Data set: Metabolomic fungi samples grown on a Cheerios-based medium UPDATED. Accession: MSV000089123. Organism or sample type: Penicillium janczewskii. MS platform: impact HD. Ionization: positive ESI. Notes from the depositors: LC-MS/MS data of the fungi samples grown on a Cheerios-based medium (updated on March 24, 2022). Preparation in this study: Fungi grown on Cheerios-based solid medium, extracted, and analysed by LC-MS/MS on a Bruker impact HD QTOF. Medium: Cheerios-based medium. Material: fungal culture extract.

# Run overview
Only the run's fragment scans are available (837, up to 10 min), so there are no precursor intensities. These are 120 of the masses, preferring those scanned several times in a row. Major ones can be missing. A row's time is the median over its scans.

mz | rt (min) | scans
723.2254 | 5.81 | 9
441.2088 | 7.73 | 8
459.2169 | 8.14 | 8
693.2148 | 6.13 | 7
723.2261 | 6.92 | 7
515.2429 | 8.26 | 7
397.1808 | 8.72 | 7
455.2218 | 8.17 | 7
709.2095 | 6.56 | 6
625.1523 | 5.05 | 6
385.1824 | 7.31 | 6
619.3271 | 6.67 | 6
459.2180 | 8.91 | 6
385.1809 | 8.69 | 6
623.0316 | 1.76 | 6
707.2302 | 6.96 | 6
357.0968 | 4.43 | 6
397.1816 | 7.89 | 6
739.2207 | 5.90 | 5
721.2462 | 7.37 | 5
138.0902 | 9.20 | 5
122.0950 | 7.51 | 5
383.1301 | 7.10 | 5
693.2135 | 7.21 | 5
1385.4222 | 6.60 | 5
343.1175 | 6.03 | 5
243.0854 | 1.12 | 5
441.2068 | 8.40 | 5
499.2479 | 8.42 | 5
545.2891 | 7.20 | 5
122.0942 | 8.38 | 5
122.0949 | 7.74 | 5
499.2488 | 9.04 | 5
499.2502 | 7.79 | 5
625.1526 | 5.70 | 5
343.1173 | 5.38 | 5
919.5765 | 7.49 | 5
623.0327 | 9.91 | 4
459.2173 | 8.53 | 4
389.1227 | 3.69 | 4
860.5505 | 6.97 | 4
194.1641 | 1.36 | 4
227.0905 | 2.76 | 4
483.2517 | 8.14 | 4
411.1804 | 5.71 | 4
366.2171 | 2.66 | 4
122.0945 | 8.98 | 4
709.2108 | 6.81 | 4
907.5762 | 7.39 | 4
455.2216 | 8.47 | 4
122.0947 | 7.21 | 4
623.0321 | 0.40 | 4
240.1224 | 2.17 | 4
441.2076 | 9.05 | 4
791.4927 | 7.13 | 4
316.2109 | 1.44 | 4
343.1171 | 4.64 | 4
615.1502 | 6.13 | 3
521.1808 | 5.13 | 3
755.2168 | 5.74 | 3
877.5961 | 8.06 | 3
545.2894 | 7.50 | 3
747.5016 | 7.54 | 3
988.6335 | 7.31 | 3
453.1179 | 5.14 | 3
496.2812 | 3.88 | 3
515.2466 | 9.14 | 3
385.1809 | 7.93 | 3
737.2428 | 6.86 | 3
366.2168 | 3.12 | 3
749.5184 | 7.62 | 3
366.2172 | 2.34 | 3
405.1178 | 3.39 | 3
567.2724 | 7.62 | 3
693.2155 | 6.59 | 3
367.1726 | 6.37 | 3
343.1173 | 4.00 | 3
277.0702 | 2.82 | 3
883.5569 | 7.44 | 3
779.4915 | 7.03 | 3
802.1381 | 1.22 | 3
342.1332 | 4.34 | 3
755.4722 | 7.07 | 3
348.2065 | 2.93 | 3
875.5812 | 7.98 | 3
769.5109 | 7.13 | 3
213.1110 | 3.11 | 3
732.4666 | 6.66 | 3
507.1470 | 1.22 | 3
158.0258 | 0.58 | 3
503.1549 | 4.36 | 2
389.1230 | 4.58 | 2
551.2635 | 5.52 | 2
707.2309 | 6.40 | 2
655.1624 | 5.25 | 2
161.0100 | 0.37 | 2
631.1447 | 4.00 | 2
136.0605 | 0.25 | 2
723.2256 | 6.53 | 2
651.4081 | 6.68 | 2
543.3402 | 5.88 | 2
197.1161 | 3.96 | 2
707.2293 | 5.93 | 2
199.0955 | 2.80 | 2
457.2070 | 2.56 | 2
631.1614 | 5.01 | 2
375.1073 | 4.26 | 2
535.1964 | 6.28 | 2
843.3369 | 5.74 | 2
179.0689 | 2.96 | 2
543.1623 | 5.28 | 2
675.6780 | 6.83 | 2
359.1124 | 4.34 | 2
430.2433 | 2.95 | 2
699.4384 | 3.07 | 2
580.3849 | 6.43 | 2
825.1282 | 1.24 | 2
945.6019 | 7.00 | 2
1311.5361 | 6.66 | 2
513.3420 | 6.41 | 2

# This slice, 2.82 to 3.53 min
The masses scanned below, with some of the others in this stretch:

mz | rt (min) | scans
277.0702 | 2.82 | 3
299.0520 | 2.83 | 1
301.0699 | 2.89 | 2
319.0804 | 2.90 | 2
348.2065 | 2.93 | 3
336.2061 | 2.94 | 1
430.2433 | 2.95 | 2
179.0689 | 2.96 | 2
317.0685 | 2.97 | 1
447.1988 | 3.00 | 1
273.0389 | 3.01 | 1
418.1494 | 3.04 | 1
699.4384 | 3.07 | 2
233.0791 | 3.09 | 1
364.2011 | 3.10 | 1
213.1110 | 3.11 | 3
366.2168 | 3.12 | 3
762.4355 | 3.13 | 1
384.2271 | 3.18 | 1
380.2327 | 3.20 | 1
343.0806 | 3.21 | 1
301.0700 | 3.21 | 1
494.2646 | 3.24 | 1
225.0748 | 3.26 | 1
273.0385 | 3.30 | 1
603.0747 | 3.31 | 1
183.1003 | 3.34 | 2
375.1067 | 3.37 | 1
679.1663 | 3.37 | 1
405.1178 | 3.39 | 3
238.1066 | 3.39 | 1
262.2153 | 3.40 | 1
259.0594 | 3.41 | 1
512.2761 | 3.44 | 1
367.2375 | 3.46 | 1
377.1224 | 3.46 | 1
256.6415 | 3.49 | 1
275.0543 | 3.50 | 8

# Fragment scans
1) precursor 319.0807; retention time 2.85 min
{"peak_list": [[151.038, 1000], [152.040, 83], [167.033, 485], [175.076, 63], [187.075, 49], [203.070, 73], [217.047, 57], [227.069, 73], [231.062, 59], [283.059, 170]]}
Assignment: C16H15O7+; most likely C16H14O7 as [M+H]+. No structure assigned.
Possible structures for C16H14O7 [M+H]+ (probability): Octoketide 4b, Cc1cc(O)cc2c1C(=O)CC(O)(Cc1cc(=O)cc(O)o1)O2, p=29%; Cc1cc(O)cc(O)c1C(=O)Cc1cc(O)cc(O)c1C(=O)O (in silico), p=7%; something else, p=64%
Annotated peaks: 151.038 = C8H7O3+; 167.033 = C8H7O4+; 175.076 = C11H11O2+; 187.075 = C12H11O2+; 203.070 = C12H11O3+; 217.047 = C12H9O4+; 227.069 = C14H11O3+ (loss of C2H4O4); 283.059 = C16H11O5+ (loss of 2 H2O)

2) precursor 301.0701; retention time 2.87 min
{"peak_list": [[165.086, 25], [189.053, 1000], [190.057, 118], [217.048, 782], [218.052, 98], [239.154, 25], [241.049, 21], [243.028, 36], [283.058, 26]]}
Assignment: Comes out with scan 1, and the two masses fit one molecule, C16H14O7, as [M+H]+ there and [M+H-H2O]+ here. So this ion is probably C16H13O6+.
Annotated peaks: 189.053 = C11H9O3+; 217.048 = C12H9O4+ (loss of C4H4O2)

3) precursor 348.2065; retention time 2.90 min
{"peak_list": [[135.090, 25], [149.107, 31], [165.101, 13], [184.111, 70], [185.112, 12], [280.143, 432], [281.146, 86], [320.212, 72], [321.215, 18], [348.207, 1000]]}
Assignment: Ion formula probably C22H26N3O+.
Annotated peaks: 135.090 = C8H11N2+; 149.107 = C9H13N2+; 184.111 = C13H14N+; 280.143 = C17H18N3O+ (loss of C5H8); 320.212 = C21H26N3+ (loss of CO); 348.207 = precursor

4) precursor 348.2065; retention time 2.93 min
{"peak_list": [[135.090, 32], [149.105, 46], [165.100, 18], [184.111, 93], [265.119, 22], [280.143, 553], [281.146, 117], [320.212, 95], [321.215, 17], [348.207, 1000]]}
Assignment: Precursor loses CO to 320.212, C5H8 to 280.143.

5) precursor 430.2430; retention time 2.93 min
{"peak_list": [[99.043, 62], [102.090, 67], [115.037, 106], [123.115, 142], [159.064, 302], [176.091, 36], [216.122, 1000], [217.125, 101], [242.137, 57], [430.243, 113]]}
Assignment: [M+H]+ of C21H35NO8, probably COC(=O)CCC(=O)OCCN1C(C)(C)CC(OC(=O)CCC(=O)OC)CC1(C)C. Likely class: Carboxylic acids and derivatives.
Possible structures for C21H35NO8 [M+H]+ (probability): COC(=O)CCC(=O)OCCN1C(C)(C)CC(OC(=O)CCC(=O)OC)CC1(C)C, p=78%; something else, p=22%
Annotated peaks: 99.043 = C5H7O2+; 102.090 = C5H12NO+; 159.064 = C7H11O4+ from *CCOC(=O)CCC(=O)OC; 216.122 = C10H18NO4+; 242.137 = C12H20NO4+; 430.243 = precursor

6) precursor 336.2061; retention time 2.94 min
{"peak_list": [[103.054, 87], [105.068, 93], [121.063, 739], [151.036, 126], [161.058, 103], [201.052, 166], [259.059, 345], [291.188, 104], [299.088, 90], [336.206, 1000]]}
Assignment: C21H26N3O+; most likely C21H25N3O as [M+H]+. No structure assigned. This scan alone may not settle the call.
Annotated peaks: 103.054 = C8H7+; 105.068 = C8H9+; 121.063 = C6H7N3+•; 161.058 = C8H7N3O+•; 336.206 = precursor

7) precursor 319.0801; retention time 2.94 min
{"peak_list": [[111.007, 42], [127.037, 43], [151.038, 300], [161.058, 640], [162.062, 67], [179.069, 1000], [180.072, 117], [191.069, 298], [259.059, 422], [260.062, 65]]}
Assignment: Tentatively Octoketide 4b, Cc1cc(O)cc2c1C(=O)CC(O)(Cc1cc(=O)cc(O)o1)O2 or a related isomer (C16H14O7, [M+H]+).
Possible structures for C16H14O7 [M+H]+ (probability): Octoketide 4b, Cc1cc(O)cc2c1C(=O)CC(O)(Cc1cc(=O)cc(O)o1)O2, p=47%; Cc1cc(O)cc2oc(CC(=O)CC(=O)CC(=O)O)cc(=O)c12, p=22%; CC1(O)CC(=O)c2c(Cc3cc(O)cc(=O)o3)cc(O)cc2O1, p=6%; something else, p=25%
Annotated peaks: 111.007 = C5H3O3+; 151.038 = C8H7O3+; 161.058 = C10H9O2+; 179.069 = C10H11O3+; 191.069 = C11H11O3+; 259.059 = C14H11O5+ (loss of C2H4O2)

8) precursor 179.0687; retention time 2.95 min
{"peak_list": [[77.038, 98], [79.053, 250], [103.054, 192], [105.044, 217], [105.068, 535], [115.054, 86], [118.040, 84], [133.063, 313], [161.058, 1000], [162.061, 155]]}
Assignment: Ion formula probably C10H11O3+. This scan alone may not settle the call.

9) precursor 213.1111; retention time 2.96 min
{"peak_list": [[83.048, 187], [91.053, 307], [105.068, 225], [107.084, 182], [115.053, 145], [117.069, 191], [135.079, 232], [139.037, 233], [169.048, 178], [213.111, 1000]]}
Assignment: Composition C11H17O4+; not identified further. This scan alone may not settle the call.
Annotated peaks: 83.048 = C5H7O+; 91.053 = C7H7+; 115.053 = C9H7+; 117.069 = C9H9+; 135.079 = C9H11O+ (loss of C2H6O3); 169.048 = C8H9O4+ (loss of C3H8); 213.111 = precursor

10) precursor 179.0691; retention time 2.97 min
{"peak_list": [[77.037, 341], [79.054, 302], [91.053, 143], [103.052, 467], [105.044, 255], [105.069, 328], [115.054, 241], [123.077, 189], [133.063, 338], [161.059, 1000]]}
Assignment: C10H11O3+; most likely C10H10O3 as [M+H]+. No structure assigned.
Annotated peaks: 77.037 = C6H5+; 79.054 = C6H7+; 105.069 = C8H9+ (loss of C2H2O3); 115.054 = C9H7+ (loss of CH2O2 + H2O); 161.059 = C10H9O2+ (loss of H2O)

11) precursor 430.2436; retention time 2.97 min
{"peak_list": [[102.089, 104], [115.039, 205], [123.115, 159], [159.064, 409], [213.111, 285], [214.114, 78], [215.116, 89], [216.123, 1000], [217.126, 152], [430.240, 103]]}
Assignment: [M+H]+ of C21H35NO8, probably COC(=O)CCC(=O)OCCN1C(C)(C)CC(OC(=O)CCC(=O)OC)CC1(C)C.
Possible structures for C21H35NO8 [M+H]+ (probability): COC(=O)CCC(=O)OCCN1C(C)(C)CC(OC(=O)CCC(=O)OC)CC1(C)C, p=75%; something else, p=25%
Annotated peaks: 115.039 = C5H7O3+ from *C(=O)CCC(=O)OC; 123.115 = C9H15+; 159.064 = C7H11O4+ from *CCOC(=O)CCC(=O)OC; 213.111 = C11H17O4+; 216.123 = C10H18NO4+; 430.240 = precursor

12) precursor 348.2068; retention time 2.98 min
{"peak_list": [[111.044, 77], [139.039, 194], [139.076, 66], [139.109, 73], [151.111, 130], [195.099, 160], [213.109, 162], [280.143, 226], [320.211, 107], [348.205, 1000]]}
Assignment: Precursor loses CO to 320.211, C5H8 to 280.143.

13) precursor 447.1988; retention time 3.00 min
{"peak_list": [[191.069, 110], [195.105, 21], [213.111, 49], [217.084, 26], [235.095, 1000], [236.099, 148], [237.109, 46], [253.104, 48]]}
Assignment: No confident match or formula.

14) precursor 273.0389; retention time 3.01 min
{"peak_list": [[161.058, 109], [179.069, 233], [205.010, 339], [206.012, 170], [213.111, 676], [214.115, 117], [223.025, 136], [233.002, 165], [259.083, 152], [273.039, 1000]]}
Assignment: Ion formula probably C14H9O6+. This scan alone may not settle the call. Some main peaks are unassigned, so the spectrum may be mixed.

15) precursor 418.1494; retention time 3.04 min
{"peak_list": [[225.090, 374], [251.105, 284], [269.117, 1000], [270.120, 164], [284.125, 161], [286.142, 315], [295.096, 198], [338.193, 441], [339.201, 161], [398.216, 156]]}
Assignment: Ion formula probably C21H24NO8+.
Annotated peaks: 225.090 = C15H13O2+; 251.105 = C17H15O2+; 269.117 = C17H17O3+; 284.125 = C14H20O6+•; 286.142 = C17H20NO3+; 295.096 = C18H15O4+

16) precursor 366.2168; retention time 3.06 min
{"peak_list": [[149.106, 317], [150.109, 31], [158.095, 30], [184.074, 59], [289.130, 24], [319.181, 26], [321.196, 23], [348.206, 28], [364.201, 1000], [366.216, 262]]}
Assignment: C22H28N3O2+; most likely C22H27N3O2 as [M+H]+. No structure assigned.

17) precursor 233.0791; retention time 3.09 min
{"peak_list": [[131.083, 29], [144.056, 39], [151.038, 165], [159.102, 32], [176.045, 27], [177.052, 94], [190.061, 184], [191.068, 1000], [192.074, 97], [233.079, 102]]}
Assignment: C13H13O4+; most likely C13H12O4 as [M+H]+. No structure assigned. Likely class: Benzopyrans.
Possible structures for C13H12O4 [M+H]+ (probability): Aloesone, CC(=O)Cc1cc(=O)c2c(C)cc(O)cc2o1, p=22%; 2-acetonyl-5-hydroxy-7-methyl chromone, CC(=O)Cc1cc(=O)c2c(O)cc(C)cc2o1, p=6%; something else, p=72%
Annotated peaks: 151.038 = C8H7O3+ (loss of C5H6O); 190.061 = C11H10O3+•; 191.068 = C11H11O3+ (loss of C2H2O); 233.079 = precursor

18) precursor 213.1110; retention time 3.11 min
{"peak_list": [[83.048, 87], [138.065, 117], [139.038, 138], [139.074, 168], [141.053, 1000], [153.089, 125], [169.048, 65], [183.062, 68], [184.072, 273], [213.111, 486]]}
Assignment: C11H17O4+; most likely C11H16O4 as [M+H]+. No structure assigned.
Possible structures for C11H16O4 [M+H]+ (probability): CCC(C)(O)c1cc(OC)c(C)c(=O)o1 (in silico), p=8%; CCC(C)(O)c1oc(=O)cc(OC)c1C (in silico), p=3%; something else, p=89%
Annotated peaks: 139.038 = C7H7O3+ (loss of C4H10O); 139.074 = C8H11O2+ (loss of C3H6O2); 141.053 = C7H9O3+ (loss of C4H8O); 213.111 = precursor

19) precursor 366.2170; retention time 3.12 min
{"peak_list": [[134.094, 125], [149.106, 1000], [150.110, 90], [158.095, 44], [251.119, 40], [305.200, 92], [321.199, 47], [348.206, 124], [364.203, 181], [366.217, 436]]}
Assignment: C22H28N3O2+; most likely C22H27N3O2 as [M+H]+. No structure assigned.
Annotated peaks: 149.106 = C9H13N2+; 305.200 = C21H25N2+ (loss of CH3NO2); 348.206 = C22H26N3O+ (loss of H2O); 366.217 = precursor

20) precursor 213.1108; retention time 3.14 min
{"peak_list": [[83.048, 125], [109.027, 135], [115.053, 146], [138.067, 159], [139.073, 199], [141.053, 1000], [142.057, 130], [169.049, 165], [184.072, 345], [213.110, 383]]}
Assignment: Not annotated.

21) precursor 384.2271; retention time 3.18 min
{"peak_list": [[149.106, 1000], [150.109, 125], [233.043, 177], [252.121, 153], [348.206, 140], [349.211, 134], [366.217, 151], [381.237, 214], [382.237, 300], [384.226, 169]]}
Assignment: Ion formula probably C22H30N3O3+. Another ion of the same compound would help confirm this.
Annotated peaks: 149.106 = C9H13N2+; 348.206 = C22H26N3O+ (loss of 2 H2O); 366.217 = C22H28N3O2+ (loss of H2O); 384.226 = precursor

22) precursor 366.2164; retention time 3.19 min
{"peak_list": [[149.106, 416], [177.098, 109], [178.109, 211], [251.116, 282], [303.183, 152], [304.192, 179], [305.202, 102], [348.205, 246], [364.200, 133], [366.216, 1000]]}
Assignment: C22H28N3O2+; most likely C22H27N3O2 as [M+H]+. No structure assigned. This scan alone may not settle the call.
Annotated peaks: 149.106 = C9H13N2+; 178.109 = C10H14N2O+•; 251.116 = C16H15N2O+; 303.183 = C21H23N2+ (loss of CH5NO2); 304.192 = C21H24N2+•; 305.202 = C21H25N2+ (loss of CH3NO2); 348.205 = C22H26N3O+ (loss of H2O); 366.216 = precursor

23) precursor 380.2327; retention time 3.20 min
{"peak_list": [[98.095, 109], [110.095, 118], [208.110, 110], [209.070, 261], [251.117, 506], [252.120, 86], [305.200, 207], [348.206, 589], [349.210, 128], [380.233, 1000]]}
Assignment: C23H30N3O2+; most likely C23H29N3O2 as [M+H]+. No structure assigned.
Annotated peaks: 208.110 = C15H14N+; 209.070 = C13H9N2O+; 251.117 = C16H15N2O+; 305.200 = C21H25N2+ (loss of C2H5NO2); 348.206 = C22H26N3O+ (loss of CH4O); 380.233 = precursor

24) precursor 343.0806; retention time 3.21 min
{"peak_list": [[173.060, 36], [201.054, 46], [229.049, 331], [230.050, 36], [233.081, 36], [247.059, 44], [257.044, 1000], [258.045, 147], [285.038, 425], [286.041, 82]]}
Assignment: C18H15O7+; most likely C18H14O7 as [M+H]+. No structure assigned.
Annotated peaks: 201.054 = C12H9O3+; 229.049 = C13H9O4+; 247.059 = C13H11O5+ (loss of C5H4O2); 257.044 = C14H9O5+ (loss of C4H6O2); 285.038 = C15H9O6+ (loss of C3H6O)

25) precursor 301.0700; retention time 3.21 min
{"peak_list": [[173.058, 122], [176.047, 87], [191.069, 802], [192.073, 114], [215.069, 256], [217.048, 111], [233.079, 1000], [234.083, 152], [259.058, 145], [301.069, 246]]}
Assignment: Composition C16H13O6+; not identified further.
Annotated peaks: 215.069 = C13H11O3+ (loss of C3H2O3); 217.048 = C12H9O4+ (loss of C4H4O2); 259.058 = C14H11O5+ (loss of C2H2O); 301.069 = precursor

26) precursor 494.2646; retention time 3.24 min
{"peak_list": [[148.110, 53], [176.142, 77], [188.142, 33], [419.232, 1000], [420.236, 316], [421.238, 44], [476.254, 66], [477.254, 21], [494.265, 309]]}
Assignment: [M+H]+ of C28H35N3O5; best candidate, uncertain: Paraherquamide, CN1C(=O)C23CC4C1(CN2CCC3(C)O)CC1(C(O)=Nc2c1ccc1c2OC=CC(C)(C)O1)C4(C)C. Likely class: Azaspirodecane derivatives.
Possible structures for C28H35N3O5 [M+H]+ (probability): Paraherquamide, CN1C(=O)C23CC4C1(CN2CCC3(C)O)CC1(C(O)=Nc2c1ccc1c2OC=CC(C)(C)O1)C4(C)C, p=59%; CN1C(=O)C23CCCCN2C(O)C12CC1(C(=O)Nc4c1ccc1c4OC=CC(C)(C)O1)C(C)(C)C2C3, p=7%; Mangrovamide B, CC1CC23CC4C(CC5(C(=O)Nc6c5ccc5c6C(=O)CC(C)(C)O5)C4(C)C)(C[N+]2([O-])C1)N(C)C3=O, p=5%; Mangrovamide E, CC1CN2C(O)C34CC5(C(=O)Nc6c5ccc5c6C(=O)CC(C)(C)O5)C(C)(C)C3CC2(C1)C(=O)N4C, p=4%; something else, p=25%
Annotated peaks: 176.142 = C12H18N+; 419.232 = C26H31N2O3+ (loss of C2H5NO2); 476.254 = C28H34N3O4+ (loss of H2O); 494.265 = precursor

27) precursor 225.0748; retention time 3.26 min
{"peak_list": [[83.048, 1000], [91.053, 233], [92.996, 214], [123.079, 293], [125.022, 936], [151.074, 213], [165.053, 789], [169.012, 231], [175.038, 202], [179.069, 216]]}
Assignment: C11H13O5+; most likely C11H12O5 as [M+H]+. No structure assigned.
Annotated peaks: 83.048 = C5H7O+; 91.053 = C7H7+; 125.022 = C6H5O3+; 151.074 = C9H11O2+ (loss of C2H2O3); 165.053 = C9H9O3+ (loss of C2H4O2); 169.012 = C7H5O5+ (loss of C4H8); 175.038 = C10H7O3+; 179.069 = C10H11O3+ (loss of CH2O2)

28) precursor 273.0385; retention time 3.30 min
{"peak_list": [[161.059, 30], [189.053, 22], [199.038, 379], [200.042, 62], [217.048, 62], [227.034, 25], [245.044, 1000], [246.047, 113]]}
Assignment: Ion formula probably C14H9O6+.
Annotated peaks: 199.038 = C12H7O3+ (loss of C2H2O3); 217.048 = C12H9O4+ (loss of C2O2); 245.044 = C13H9O5+ (loss of CO)

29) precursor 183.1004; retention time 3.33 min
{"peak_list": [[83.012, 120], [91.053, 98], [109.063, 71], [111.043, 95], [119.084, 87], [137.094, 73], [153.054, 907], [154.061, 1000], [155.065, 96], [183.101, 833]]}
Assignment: C10H15O3+; most likely C10H14O3 as [M+H]+. No structure assigned.
Annotated peaks: 83.012 = C4H3O2+; 91.053 = C7H7+ (loss of C3H8O3); 111.043 = C6H7O2+ (loss of C4H8O); 153.054 = C8H9O3+ (loss of C2H6); 183.101 = precursor

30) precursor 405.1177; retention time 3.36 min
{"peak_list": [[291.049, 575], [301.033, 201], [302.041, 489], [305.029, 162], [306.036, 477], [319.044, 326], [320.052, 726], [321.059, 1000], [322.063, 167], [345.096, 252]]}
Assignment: Tentatively Sculezonone B, COc1c(O)c2c3c(c(O)c(O)c(C)c3c1O)C(=O)C(O)(C(C)(C)C(C)=O)C2=O or a related isomer (C20H20O9, [M+H]+).
Possible structures for C20H20O9 [M+H]+ (probability): Sculezonone B, COc1c(O)c2c3c(c(O)c(O)c(C)c3c1O)C(=O)C(O)(C(C)(C)C(C)=O)C2=O, p=32%; COc1c(O)c2c3c(c(C)c(O)c(O)c3c1O)C(=O)C(O)(C(C)(C)C(C)=O)C2=O (in silico), p=3%; something else, p=65%
Annotated peaks: 291.049 = C14H11O7+; 301.033 = C15H9O7+; 302.041 = C15H10O7+•; 305.029 = C14H9O8+; 306.036 = C14H10O8+•; 319.044 = C15H11O8+ (loss of C5H10O); 320.052 = C15H12O8+•; 321.059 = C15H13O8+ (loss of C5H8O); 345.096 = C18H17O7+ (loss of C2H4O2)

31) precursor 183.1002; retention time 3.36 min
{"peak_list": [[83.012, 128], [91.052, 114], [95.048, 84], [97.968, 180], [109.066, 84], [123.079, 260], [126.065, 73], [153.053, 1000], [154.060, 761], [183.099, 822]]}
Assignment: Precursor loses C2H4O2 to 123.079. Low-mass fragments fit 83.012 C4H3O2+.

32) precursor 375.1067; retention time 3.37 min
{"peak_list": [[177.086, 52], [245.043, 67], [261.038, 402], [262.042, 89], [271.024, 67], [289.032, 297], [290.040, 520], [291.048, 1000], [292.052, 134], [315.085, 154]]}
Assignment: Ion formula probably C19H19O8+.
Annotated peaks: 245.043 = C13H9O5+; 261.038 = C13H9O6+; 289.032 = C14H9O7+ (loss of C5H10O); 290.040 = C14H10O7+•; 291.048 = C14H11O7+ (loss of C5H8O); 315.085 = C17H15O6+ (loss of C2H4O2)

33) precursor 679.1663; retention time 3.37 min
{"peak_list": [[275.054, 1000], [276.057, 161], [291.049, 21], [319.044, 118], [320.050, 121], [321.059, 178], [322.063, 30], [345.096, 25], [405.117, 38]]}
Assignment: Formula candidates: C34H31O15+, score 0.39.

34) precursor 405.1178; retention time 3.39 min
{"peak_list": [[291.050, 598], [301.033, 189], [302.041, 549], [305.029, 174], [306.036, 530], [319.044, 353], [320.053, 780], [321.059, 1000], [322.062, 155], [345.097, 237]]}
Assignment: Tentatively Sculezonone B, COc1c(O)c2c3c(c(O)c(O)c(C)c3c1O)C(=O)C(O)(C(C)(C)C(C)=O)C2=O or a related isomer (C20H20O9, [M+H]+).
Possible structures for C20H20O9 [M+H]+ (probability): Sculezonone B, COc1c(O)c2c3c(c(O)c(O)c(C)c3c1O)C(=O)C(O)(C(C)(C)C(C)=O)C2=O, p=32%; COc1c(O)c2c3c(c(C)c(O)c(O)c3c1O)C(=O)C(O)(C(C)(C)C(C)=O)C2=O (in silico), p=3%; something else, p=65%
Annotated peaks: 291.050 = C14H11O7+; 301.033 = C15H9O7+; 302.041 = C15H10O7+•; 305.029 = C14H9O8+; 306.036 = C14H10O8+•; 319.044 = C15H11O8+ (loss of C5H10O); 320.053 = C15H12O8+•; 321.059 = C15H13O8+ (loss of C5H8O); 345.097 = C18H17O7+ (loss of C2H4O2)

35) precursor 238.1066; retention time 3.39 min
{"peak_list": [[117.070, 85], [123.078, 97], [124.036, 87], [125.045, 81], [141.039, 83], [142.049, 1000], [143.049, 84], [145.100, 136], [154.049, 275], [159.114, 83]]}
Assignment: C12H16NO4+; most likely C12H15NO4 as [M+H]+. No structure assigned.
Possible structures (probability): CC1=CC(=O)C2(OC2C(=O)CC(C)C)C(=O)N1 as [M+H]+, p=8%; Isoflavipucine, Cc1cc2c(c(O)n1)OC(C(=O)CC(C)C)O2 as [M+H]+, p=8%; Cc1cc2c(c(=O)[nH]1)OC(C(O)CC(C)(C)O)O2 as [M+H-H2O]+ (in silico), p=4%; something else, p=80%
Annotated peaks: 117.070 = C9H9+; 142.049 = C6H8NO3+ (loss of C6H8O); 154.049 = C7H8NO3+ (loss of C5H8O)

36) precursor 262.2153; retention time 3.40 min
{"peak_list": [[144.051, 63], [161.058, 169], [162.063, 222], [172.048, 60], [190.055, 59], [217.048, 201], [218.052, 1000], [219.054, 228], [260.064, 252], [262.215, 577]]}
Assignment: Ion formula probably C17H28NO+. This scan alone may not settle the call. Some main peaks are unassigned, so the spectrum may be mixed.

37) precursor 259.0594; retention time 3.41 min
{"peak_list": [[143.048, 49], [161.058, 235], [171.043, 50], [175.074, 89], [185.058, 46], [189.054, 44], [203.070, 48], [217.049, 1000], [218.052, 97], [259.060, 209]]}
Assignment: C14H11O5+; most likely C14H10O5 as [M+H]+. No structure assigned.
Annotated peaks: 143.048 = C10H7O+; 161.058 = C10H9O2+ (loss of C4H2O3); 171.043 = C11H7O2+ (loss of C3H4O3); 175.074 = C11H11O2+ (loss of C3O3); 185.058 = C12H9O2+ (loss of C2H2O3); 189.054 = C11H9O3+ (loss of C3H2O2); 203.070 = C12H11O3+ (loss of C2O2); 217.049 = C12H9O4+ (loss of C2H2O); 259.060 = precursor

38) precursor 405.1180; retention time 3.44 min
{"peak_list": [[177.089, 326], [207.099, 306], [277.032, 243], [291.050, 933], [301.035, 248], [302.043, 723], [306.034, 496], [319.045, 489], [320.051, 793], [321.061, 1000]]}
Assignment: C20H21O9+; most likely C20H20O9 as [M+H]+. No structure assigned.
Possible structures for C20H20O9 [M+H]+ (probability): Sculezonone B, COc1c(O)c2c3c(c(O)c(O)c(C)c3c1O)C(=O)C(O)(C(C)(C)C(C)=O)C2=O, p=32%; COc1c(O)c2c3c(c(C)c(O)c(O)c3c1O)C(=O)C(O)(C(C)(C)C(C)=O)C2=O (in silico), p=3%; something else, p=65%
Annotated peaks: 277.032 = C13H9O7+; 291.050 = C14H11O7+; 301.035 = C15H9O7+; 302.043 = C15H10O7+•; 319.045 = C15H11O8+ (loss of C5H10O); 320.051 = C15H12O8+•; 321.061 = C15H13O8+ (loss of C5H8O)

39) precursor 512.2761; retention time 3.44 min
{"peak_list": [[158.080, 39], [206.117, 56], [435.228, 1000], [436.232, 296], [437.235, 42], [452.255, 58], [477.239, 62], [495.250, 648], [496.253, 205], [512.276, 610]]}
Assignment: Precursor loses NH3 to 495.250. Formula candidates: C28H38N3O6+, score 0.66. Assuming C28H38N3O6+: fragment formulas: 495.250 C28H35N2O6+, 477.239 C28H33N2O5+, 452.255 C26H34N3O4+, 435.228 C26H31N2O4+, 206.117 C12H16NO2+.

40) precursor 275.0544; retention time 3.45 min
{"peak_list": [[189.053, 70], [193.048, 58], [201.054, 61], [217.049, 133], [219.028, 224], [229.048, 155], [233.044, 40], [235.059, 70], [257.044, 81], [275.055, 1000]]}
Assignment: C14H11O6+; most likely C14H10O6 as [M+H]+. No structure assigned.
Possible structures for C14H10O6 [M+H]+ (probability): Parasperone A, O=c1cc(CO)oc2cc3cc(O)cc(O)c3c(O)c12, p=22%; something else, p=78%
Annotated peaks: 189.053 = C11H9O3+ (loss of C3H2O3); 193.048 = C10H9O4+ (loss of C4H2O2); 201.054 = C12H9O3+ (loss of C2H2O3); 217.049 = C12H9O4+ (loss of C2H2O2); 219.028 = C11H7O5+ (loss of C3H4O); 229.048 = C13H9O4+ (loss of CH2O2); 233.044 = C12H9O5+ (loss of C2H2O); 257.044 = C14H9O5+ (loss of H2O); 275.055 = precursor

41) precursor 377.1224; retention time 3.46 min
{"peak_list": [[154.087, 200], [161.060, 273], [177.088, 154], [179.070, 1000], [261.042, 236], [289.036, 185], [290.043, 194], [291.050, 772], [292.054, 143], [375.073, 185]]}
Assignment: Ion formula probably C19H21O8+.
Annotated peaks: 161.060 = C10H9O2+; 179.070 = C10H11O3+; 290.043 = C14H10O7+•; 291.050 = C14H11O7+ (loss of C5H10O)

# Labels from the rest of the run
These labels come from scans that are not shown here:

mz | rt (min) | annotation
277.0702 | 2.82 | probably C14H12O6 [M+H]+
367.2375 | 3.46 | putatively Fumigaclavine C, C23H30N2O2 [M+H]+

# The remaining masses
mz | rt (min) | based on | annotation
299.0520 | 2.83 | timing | probably [M+Na]+ of the molecule that gives 277.0702 (C14H12O6)
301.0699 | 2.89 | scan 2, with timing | probably [M+H-H2O]+ of the molecule that gives 319.0804 (tentatively Octoketide 4b or an isomer)
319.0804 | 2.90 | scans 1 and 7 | tentatively Octoketide 4b or an isomer, C16H14O7 [M+H]+
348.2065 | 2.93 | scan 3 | tentatively C22H26N3O+
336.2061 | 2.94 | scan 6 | probably C21H25N3O [M+H]+
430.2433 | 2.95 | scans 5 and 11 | likely COC(=O)CCC(=O)OCCN1C(C)(C)CC(OC(=O)CCC(=O)OC)CC1(C)C, C21H35NO8 [M+H]+, usually a lab contaminant
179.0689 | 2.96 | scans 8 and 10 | probably C10H10O3 [M+H]+
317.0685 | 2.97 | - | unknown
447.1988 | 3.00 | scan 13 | unknown
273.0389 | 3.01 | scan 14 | tentatively C14H9O6+ (the spectrum may be mixed)
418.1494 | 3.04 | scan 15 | tentatively C21H24NO8+
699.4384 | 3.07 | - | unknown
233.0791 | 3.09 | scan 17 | probably C13H12O4 [M+H]+
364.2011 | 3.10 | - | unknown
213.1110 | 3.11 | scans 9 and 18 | probably C11H16O4 [M+H]+
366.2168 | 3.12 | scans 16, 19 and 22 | probably C22H27N3O2 [M+H]+
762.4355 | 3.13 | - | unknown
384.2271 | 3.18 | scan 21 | tentatively C22H30N3O3+
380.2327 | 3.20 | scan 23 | probably C23H29N3O2 [M+H]+
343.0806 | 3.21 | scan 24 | probably C18H14O7 [M+H]+
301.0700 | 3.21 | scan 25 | C16H13O6+
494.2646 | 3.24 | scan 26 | tentatively Paraherquamide, C28H35N3O5 [M+H]+
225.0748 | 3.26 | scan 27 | probably C11H12O5 [M+H]+
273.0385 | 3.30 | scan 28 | tentatively C14H9O6+
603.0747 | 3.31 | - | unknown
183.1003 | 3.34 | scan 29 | probably C10H14O3 [M+H]+
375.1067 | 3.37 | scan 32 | tentatively C19H19O8+
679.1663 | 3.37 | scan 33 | unknown
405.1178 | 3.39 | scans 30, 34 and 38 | tentatively Sculezonone B or an isomer, C20H20O9 [M+H]+
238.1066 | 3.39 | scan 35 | probably C12H15NO4 [M+H]+
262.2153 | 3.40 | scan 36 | tentatively C17H28NO+ (the spectrum may be mixed)
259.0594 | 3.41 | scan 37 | probably C14H10O5 [M+H]+
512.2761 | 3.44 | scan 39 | unknown
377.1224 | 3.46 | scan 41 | tentatively C19H21O8+
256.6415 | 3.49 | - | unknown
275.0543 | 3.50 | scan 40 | probably C14H10O6 [M+H]+

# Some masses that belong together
- At 2.82 min, 2 masses probably come from one molecule, C14H12O6: 277.0702 [M+H]+ and 299.0520 [M+Na]+.
- At 2.90 min, 2 masses probably come from one molecule, tentatively Octoketide 4b or an isomer (C16H14O7): 319.0804 [M+H]+ and 301.0699 [M+H-H2O]+.